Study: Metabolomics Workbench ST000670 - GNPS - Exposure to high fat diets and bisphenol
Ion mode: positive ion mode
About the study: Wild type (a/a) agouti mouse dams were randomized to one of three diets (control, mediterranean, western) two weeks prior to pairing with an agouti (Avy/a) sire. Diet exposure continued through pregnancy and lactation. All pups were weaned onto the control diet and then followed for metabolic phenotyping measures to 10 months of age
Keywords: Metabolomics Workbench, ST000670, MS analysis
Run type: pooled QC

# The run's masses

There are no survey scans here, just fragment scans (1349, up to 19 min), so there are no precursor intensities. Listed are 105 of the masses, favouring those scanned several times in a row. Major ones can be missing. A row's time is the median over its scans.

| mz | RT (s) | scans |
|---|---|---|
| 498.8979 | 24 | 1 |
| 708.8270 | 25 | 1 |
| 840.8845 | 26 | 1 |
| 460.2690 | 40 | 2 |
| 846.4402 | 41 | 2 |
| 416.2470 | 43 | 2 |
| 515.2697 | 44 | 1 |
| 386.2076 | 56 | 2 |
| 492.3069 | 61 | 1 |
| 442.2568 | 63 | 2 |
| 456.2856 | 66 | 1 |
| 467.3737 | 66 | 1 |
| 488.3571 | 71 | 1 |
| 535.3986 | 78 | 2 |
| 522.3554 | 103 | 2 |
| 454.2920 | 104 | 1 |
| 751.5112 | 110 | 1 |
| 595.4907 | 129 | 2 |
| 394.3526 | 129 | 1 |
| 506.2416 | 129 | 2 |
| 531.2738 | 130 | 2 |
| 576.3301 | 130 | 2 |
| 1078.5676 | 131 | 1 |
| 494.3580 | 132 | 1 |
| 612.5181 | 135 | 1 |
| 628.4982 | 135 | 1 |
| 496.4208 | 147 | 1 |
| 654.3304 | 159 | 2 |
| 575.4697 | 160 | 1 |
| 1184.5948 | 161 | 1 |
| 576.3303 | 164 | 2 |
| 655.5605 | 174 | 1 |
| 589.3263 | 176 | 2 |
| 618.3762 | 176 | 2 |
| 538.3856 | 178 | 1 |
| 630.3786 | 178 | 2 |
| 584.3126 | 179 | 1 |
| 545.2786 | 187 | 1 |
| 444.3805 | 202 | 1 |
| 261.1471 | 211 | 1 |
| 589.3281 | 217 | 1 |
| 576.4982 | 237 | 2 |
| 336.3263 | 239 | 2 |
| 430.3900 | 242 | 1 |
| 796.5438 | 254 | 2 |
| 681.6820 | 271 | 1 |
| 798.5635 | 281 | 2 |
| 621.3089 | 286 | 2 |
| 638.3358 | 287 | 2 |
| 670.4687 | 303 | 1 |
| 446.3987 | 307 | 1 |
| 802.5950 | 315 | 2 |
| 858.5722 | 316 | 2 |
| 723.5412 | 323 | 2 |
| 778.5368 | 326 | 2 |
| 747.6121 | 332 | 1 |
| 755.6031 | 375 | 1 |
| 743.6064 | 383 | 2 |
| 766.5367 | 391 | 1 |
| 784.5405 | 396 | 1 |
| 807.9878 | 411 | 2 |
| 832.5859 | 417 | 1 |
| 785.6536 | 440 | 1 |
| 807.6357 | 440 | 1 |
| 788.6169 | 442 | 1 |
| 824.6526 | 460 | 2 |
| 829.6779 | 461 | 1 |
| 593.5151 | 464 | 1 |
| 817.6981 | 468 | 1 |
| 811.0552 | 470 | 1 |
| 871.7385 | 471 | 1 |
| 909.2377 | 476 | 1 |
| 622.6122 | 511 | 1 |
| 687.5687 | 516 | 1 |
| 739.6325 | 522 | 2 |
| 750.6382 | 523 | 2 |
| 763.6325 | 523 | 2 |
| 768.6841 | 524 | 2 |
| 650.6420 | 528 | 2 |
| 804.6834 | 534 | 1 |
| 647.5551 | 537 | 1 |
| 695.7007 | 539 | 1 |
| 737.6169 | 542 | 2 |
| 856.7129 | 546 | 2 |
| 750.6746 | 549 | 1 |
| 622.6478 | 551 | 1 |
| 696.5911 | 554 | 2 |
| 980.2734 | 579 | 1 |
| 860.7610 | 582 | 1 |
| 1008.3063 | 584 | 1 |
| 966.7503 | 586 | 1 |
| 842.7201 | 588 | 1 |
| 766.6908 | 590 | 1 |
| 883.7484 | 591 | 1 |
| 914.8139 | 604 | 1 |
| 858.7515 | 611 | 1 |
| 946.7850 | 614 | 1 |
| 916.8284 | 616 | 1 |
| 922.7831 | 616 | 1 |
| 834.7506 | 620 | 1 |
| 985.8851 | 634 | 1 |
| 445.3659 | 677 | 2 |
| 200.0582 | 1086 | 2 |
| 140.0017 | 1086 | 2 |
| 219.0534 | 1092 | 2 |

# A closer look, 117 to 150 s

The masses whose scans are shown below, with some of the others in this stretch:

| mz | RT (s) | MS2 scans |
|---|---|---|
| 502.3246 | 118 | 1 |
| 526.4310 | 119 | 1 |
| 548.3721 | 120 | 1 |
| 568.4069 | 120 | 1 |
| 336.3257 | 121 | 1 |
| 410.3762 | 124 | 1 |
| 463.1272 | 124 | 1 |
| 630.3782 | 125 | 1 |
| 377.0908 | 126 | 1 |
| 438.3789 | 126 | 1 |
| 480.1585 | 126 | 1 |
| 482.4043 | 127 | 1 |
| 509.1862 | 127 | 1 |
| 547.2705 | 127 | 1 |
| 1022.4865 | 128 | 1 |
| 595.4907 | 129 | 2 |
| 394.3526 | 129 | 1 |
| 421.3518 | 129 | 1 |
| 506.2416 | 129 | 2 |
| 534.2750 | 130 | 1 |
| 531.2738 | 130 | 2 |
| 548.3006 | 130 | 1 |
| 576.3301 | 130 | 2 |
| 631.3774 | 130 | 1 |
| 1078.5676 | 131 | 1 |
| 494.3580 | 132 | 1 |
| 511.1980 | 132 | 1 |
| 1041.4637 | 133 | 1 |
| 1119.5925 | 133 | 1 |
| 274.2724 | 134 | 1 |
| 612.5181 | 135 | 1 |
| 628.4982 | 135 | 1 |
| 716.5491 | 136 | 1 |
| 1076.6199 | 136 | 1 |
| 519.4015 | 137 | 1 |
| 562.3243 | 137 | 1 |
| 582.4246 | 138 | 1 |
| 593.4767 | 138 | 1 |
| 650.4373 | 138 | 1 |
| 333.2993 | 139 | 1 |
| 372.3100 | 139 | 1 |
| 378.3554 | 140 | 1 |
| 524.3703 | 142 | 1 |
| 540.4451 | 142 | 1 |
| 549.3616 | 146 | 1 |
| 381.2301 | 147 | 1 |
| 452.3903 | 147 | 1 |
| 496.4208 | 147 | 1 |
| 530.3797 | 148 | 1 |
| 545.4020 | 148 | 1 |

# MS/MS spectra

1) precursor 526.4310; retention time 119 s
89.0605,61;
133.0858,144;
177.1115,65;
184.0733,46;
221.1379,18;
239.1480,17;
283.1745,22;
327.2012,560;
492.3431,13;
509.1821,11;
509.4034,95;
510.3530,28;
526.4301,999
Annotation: Likely formula C27H56O8 ([M+NH4]+, ion C27H60NO8+).
Peak assignments:
- 327.2012 C14H31O8+
- 509.4034 C27H57O8+
- 526.4301 precursor

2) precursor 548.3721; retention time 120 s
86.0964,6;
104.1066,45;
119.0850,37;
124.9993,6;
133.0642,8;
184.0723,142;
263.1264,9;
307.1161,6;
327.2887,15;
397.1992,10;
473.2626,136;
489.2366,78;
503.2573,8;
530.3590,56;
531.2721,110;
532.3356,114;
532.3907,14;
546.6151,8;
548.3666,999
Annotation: Fragments are those of a lysophosphatidylcholine. Mass fits LPC 20:2, C28H54NO7P, as [M+H]+.
Peak assignments:
- 86.0964 C5H12N+
- 104.1066 C5H14NO+
- 119.0850 C9H11+
- 124.9993 C2H6O4P+
- 133.0642 C9H9O+
- 184.0723 C5H15NO4P+
- 263.1264 C15H19O4+
- 327.2887 C20H39O3+
- 530.3590 C28H53NO6P+
- 548.3666 precursor

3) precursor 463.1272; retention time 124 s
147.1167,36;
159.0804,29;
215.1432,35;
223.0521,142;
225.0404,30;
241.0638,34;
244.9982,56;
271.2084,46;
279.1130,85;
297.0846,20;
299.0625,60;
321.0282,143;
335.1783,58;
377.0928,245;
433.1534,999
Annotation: Best ion formula, uncertain: C23H22F3N2O3S+. A better scan would help confirm this. Some main peaks are unassigned, so the spectrum may be mixed.

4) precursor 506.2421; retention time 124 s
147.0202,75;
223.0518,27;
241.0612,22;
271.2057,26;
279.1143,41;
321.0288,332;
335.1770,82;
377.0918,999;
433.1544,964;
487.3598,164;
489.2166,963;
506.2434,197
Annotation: Likely formula C23H38O7P2 ([M+NH4]+, ion C23H42NO7P2+).
Candidates for C23H38O7P2 [M+NH4]+, with the chance of each:
- CC(C)(C)c1cc(C(C)(C)C)c(OP2OCC3(CO2)COP(=O)(O)OC3)c(C(C)(C)C)c1 (in silico) (0.18)
- not listed (0.82)
Peak assignments:
- 147.0202 C5H8O3P+
- 321.0288 C11H15O7P2+
- 377.0918 C15H23O7P2+
- 433.1544 C19H31O7P2+
- 489.2166 C23H39O7P2+
- 506.2434 precursor

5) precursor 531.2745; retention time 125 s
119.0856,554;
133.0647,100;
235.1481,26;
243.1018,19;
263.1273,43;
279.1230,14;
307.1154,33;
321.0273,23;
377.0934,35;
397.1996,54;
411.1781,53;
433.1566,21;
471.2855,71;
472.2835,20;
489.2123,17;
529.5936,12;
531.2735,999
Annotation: Best ion formula, uncertain: C33H39O6+. Another ion of the same compound would help confirm this.
Peak assignments:
- 119.0856 C9H11+
- 133.0647 C9H9O+
- 235.1481 C18H19+
- 263.1273 C15H19O4+
- 397.1996 C24H29O5+
- 411.1781 C24H27O6+
- 531.2735 precursor

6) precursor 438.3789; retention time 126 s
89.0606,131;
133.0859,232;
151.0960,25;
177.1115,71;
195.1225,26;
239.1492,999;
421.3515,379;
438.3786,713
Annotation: Likely formula C23H48O6 ([M+NH4]+, ion C23H52NO6+).
Candidates for C23H48O6 [M+NH4]+, with the chance of each:
- 2-[2-[2-[2-(2-tridecoxyethoxy)ethoxy]ethoxy]ethoxy]ethanol, CCCCCCCCCCCCCOCCOCCOCCOCCOCCO (0.20)
- CCCCCCCCCCCC(C)OCCOCCOCCOCCOCCO (in silico) (0.08)
- CC(C)CC(C)CCCC(C)CCOCCOCCOCCOCCOCCO (0.03)
- not listed (0.69)
Peak assignments:
- 239.1492 C10H23O6+
- 421.3515 C23H49O6+
- 438.3786 precursor

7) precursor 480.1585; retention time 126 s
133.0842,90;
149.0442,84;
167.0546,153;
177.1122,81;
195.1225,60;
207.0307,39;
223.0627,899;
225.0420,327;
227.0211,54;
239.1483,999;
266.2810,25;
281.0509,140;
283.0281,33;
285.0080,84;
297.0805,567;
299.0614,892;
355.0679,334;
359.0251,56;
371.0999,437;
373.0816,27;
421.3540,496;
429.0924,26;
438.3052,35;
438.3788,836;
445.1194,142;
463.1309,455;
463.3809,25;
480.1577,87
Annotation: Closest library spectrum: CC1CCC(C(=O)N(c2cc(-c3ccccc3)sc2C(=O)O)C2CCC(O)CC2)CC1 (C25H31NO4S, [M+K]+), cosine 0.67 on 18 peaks; too weak to name it. Neutral losses: NH3 to 463.1309.

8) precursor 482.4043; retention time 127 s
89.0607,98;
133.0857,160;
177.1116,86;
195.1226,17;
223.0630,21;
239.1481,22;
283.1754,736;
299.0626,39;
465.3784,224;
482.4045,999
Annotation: Likely formula C25H52O7 ([M+NH4]+, ion C25H56NO7+).
Candidates for C25H52O7 [M+NH4]+, with the chance of each:
- CCCCCCCCCCCCCOCCOCCOCCOCCOCCOCCO (0.22)
- CCCCCCCCCCCC(C)OCCOCCOCCOCCOCCOCCO (in silico) (0.10)
- not listed (0.68)
Peak assignments:
- 283.1754 C12H27O7+
- 465.3784 C25H53O7+
- 482.4045 precursor

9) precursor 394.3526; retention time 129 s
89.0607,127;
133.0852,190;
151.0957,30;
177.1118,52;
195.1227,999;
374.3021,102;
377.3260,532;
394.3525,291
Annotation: Likely formula C21H44O5 ([M+NH4]+, ion C21H48NO5+). Class: Organooxygen compounds.
Candidates for C21H44O5 [M+NH4]+, with the chance of each:
- 2-[2-[2-(2-tridecoxyethoxy)ethoxy]ethoxy]ethanol, CCCCCCCCCCCCCOCCOCCOCCOCCO (0.26)
- 2-[2-[2-[2-(11-methyldodecoxy)ethoxy]ethoxy]ethoxy]ethanol, CC(C)CCCCCCCCCCOCCOCCOCCOCCO (0.03)
- not listed (0.71)
Peak assignments:
- 195.1227 C8H19O5+
- 377.3260 C21H45O5+
- 394.3525 precursor

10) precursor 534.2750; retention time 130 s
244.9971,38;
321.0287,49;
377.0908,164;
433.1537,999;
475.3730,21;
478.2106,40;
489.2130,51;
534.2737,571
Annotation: Tentative formulas, best first: C29H41KN3O4+ 0.49.

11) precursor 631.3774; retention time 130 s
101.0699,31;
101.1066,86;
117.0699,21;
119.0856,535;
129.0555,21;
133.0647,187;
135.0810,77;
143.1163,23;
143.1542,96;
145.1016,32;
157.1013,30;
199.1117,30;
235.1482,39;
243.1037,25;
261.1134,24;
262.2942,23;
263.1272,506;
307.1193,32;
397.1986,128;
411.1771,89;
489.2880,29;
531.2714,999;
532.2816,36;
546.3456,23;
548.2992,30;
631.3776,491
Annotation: Small ions: 143.1542 C8H19N2+, 135.0810 C9H11O+, 119.0856 C9H11+, 101.1066 C5H13N2+.

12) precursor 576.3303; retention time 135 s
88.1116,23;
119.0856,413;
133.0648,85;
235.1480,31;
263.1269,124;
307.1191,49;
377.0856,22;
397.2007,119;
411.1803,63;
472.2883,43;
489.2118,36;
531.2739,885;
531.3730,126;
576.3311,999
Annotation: Tentative formulas, best first: C35H46NO6+ 0.33. Neutral losses: C2H7N to 531.2739. Small ions: 119.0856 C9H11+.

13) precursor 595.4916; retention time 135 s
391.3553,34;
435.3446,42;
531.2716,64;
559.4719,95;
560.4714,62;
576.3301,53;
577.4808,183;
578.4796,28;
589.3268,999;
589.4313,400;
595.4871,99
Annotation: Best ion formula, uncertain: C36H67O6+. A better scan would help confirm this. Some main peaks are unassigned, so the spectrum may be mixed.

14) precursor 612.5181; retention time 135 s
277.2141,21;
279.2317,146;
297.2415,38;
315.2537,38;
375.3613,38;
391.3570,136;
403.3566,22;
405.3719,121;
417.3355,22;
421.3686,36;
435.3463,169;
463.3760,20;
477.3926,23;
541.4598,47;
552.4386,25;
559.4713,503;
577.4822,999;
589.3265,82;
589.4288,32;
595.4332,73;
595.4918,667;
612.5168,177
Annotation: Likely formula C36H66O6 ([M+NH4]+, ion C36H70NO6+).
Peak assignments:
- 279.2317 C18H31O2+
- 391.3570 C26H47O2+
- 405.3719 C27H49O2+
- 541.4598 C36H61O3+
- 559.4713 C36H63O4+
- 577.4822 C36H65O5+
- 595.4918 C36H67O6+
- 612.5168 precursor

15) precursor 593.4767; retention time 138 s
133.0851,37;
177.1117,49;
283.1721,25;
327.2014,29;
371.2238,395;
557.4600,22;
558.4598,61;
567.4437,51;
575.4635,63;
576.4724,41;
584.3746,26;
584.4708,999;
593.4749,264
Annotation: Best ion formula, uncertain: C36H65O6+. Another ion of the same compound would help confirm this. Some main peaks are unassigned, so the spectrum may be mixed.

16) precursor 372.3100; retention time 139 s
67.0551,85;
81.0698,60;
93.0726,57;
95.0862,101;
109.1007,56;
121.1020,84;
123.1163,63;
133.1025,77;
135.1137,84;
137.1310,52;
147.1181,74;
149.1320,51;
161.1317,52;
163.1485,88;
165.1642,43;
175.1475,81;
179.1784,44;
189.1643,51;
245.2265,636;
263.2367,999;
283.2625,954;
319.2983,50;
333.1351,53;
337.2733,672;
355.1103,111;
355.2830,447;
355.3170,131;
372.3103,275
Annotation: The ion is C21H42NO4+.
Peak assignments:
- 67.0551 C5H7+
- 81.0698 C6H9+
- 95.0862 C7H11+
- 109.1007 C8H13+
- 121.1020 C9H13+
- 123.1163 C9H15+
- 147.1181 C11H15+
- 149.1320 C11H17+
- 161.1317 C12H17+
- 163.1485 C12H19+
- 165.1642 C12H21+
- 175.1475 C13H19+
- 179.1784 C13H23+
- 189.1643 C14H21+
- 245.2265 C18H29+
- 263.2367 C18H31O+
- 283.2625 C18H35O2+
- 337.2733 C21H37O3+
- 355.2830 C21H39O4+
- 372.3103 precursor

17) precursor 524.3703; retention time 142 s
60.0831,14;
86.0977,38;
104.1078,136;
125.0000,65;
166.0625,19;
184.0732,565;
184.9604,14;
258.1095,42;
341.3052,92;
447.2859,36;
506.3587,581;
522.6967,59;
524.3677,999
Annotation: lysophosphatidylcholine; LPC 18:0; C26H54NO7P; [M+H]+. Branching and the place of the chain on the backbone are not determined.
Peak assignments:
- 104.1078 C5H14NO+
- 125.0000 C2H6O4P+
- 184.0732 C5H15NO4P+
- 258.1095 C8H21NO6P+
- 341.3052 C21H41O3+
- 447.2859 C23H44O6P+
- 506.3587 C26H53NO6P+
- 524.3677 precursor

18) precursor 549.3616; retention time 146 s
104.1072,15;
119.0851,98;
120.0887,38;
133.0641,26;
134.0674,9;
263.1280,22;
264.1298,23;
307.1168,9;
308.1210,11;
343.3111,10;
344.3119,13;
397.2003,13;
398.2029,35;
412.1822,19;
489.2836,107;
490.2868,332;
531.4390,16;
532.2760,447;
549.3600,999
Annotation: Neutral losses: C3H9N to 490.2868. Small ions: 119.0851 C9H11+.

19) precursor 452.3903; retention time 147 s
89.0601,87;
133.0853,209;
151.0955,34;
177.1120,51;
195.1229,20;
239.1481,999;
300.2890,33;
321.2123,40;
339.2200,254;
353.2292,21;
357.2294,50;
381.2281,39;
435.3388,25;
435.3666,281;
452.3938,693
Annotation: Tentatively CCCCCCCCCCCCCCOCCOCCOCCOCCOCCO or a related isomer (C24H50O6, [M+NH4]+).
Candidates for C24H50O6 [M+NH4]+, with the chance of each:
- CCCCCCCCCCCCCCOCCOCCOCCOCCOCCO (0.43)
- CCCCCCCCCCCCC(C)OCCOCCOCCOCCOCCO (in silico) (0.05)
- not listed (0.52)
Peak assignments:
- 239.1481 C10H23O6+
- 435.3666 C24H51O6+
- 452.3938 precursor

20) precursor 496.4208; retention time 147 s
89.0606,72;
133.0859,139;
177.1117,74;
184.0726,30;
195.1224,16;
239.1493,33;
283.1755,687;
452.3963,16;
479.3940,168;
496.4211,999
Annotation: Likely formula C26H54O7 ([M+NH4]+, ion C26H58NO7+). Class: Organooxygen compounds.
Peak assignments:
- 239.1493 C10H23O6+
- 283.1755 C12H27O7+
- 479.3940 C26H55O7+
- 496.4211 precursor

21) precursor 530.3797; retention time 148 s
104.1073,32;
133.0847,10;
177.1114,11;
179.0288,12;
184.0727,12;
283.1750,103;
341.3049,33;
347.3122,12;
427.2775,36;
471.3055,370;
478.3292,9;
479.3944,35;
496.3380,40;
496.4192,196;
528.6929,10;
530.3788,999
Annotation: Neutral losses: C3H9N to 471.3055. Small ions: 104.1073 C5H14NO+.

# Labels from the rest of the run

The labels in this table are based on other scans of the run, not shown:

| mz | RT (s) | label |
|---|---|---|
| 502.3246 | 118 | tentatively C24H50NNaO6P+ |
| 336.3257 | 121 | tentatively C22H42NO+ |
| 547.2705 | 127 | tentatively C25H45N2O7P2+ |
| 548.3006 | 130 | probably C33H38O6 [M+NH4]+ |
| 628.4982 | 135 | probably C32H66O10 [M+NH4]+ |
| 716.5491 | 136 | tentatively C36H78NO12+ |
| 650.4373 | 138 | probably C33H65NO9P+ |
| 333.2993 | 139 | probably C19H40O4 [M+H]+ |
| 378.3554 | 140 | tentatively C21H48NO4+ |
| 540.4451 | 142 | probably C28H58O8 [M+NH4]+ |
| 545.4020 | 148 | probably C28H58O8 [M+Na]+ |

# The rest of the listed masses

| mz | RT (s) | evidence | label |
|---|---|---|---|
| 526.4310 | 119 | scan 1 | probably C27H56O8 [M+NH4]+, in a PEG-type series, so probably a contaminant |
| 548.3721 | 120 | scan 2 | LPC 20:2, C28H54NO7P [M+H]+ |
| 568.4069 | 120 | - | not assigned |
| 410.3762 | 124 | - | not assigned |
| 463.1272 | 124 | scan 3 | tentatively C23H22F3N2O3S+ (the spectrum may be mixed) |
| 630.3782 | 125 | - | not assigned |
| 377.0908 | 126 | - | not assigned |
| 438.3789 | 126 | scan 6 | probably C23H48O6 [M+NH4]+, in a PEG-type series, so probably a contaminant |
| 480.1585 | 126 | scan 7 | not assigned |
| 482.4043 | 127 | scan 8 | probably C25H52O7 [M+NH4]+, in a PEG-type series, so probably a contaminant |
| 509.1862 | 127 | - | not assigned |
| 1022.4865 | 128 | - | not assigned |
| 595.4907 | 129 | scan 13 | tentatively C36H67O6+ (the spectrum may be mixed) |
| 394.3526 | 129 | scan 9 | probably C21H44O5 [M+NH4]+, in a PEG-type series, so probably a contaminant |
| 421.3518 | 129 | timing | probably [M+H]+ of the molecule that gives 438.3789 (C23H48O6), in a PEG-type series, so probably a contaminant |
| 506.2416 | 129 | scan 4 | probably C23H38O7P2 [M+NH4]+ |
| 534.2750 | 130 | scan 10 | not assigned |
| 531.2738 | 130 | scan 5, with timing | probably [M+H]+ of the molecule that gives 548.3006 (C33H38O6) |
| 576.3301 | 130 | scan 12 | not assigned |
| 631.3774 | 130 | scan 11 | not assigned |
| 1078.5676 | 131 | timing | probably [2M+NH4]+ of the molecule that gives 548.3006 (C33H38O6) |
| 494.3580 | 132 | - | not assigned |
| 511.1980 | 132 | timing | probably [M+Na]+ of the molecule that gives 506.2416 (C23H38O7P2) |
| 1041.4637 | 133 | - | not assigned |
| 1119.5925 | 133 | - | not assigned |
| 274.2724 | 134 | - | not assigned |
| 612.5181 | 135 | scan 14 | probably C36H66O6 [M+NH4]+ |
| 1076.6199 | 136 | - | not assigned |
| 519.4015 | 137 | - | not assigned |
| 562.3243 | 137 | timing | probably [M+K]+ of the molecule that gives 524.3703 (LPC 18:0) |
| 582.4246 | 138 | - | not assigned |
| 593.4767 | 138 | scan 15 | tentatively C36H65O6+ (the spectrum may be mixed) |
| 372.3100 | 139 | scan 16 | C21H42NO4+ |
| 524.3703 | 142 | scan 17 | LPC 18:0, C26H54NO7P [M+H]+ |
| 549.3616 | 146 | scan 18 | not assigned |
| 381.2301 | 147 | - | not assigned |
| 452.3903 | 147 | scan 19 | tentatively CCCCCCCCCCCCCCOCCOCCOCCOCCOCCO or an isomer, C24H50O6 [M+NH4]+, usually a lab contaminant |
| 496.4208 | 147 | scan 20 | probably C26H54O7 [M+NH4]+ |
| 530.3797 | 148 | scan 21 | not assigned |

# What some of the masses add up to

- At 126 s, 2 masses probably come from one molecule, C23H48O6, in a PEG-type series, so probably a contaminant: 438.3789 [M+NH4]+ and 421.3518 [M+H]+.
- At 129 s, 2 masses probably come from one molecule, C23H38O7P2: 506.2416 [M+NH4]+ and 511.1980 [M+Na]+.
- At 130 s, 3 masses probably come from one molecule, C33H38O6: 548.3006 [M+NH4]+, 531.2738 [M+H]+ and 1078.5676 [2M+NH4]+.
- At 142 s, 2 masses probably come from one molecule, LPC 18:0 (C26H54NO7P): 524.3703 [M+H]+ and 562.3243 [M+K]+.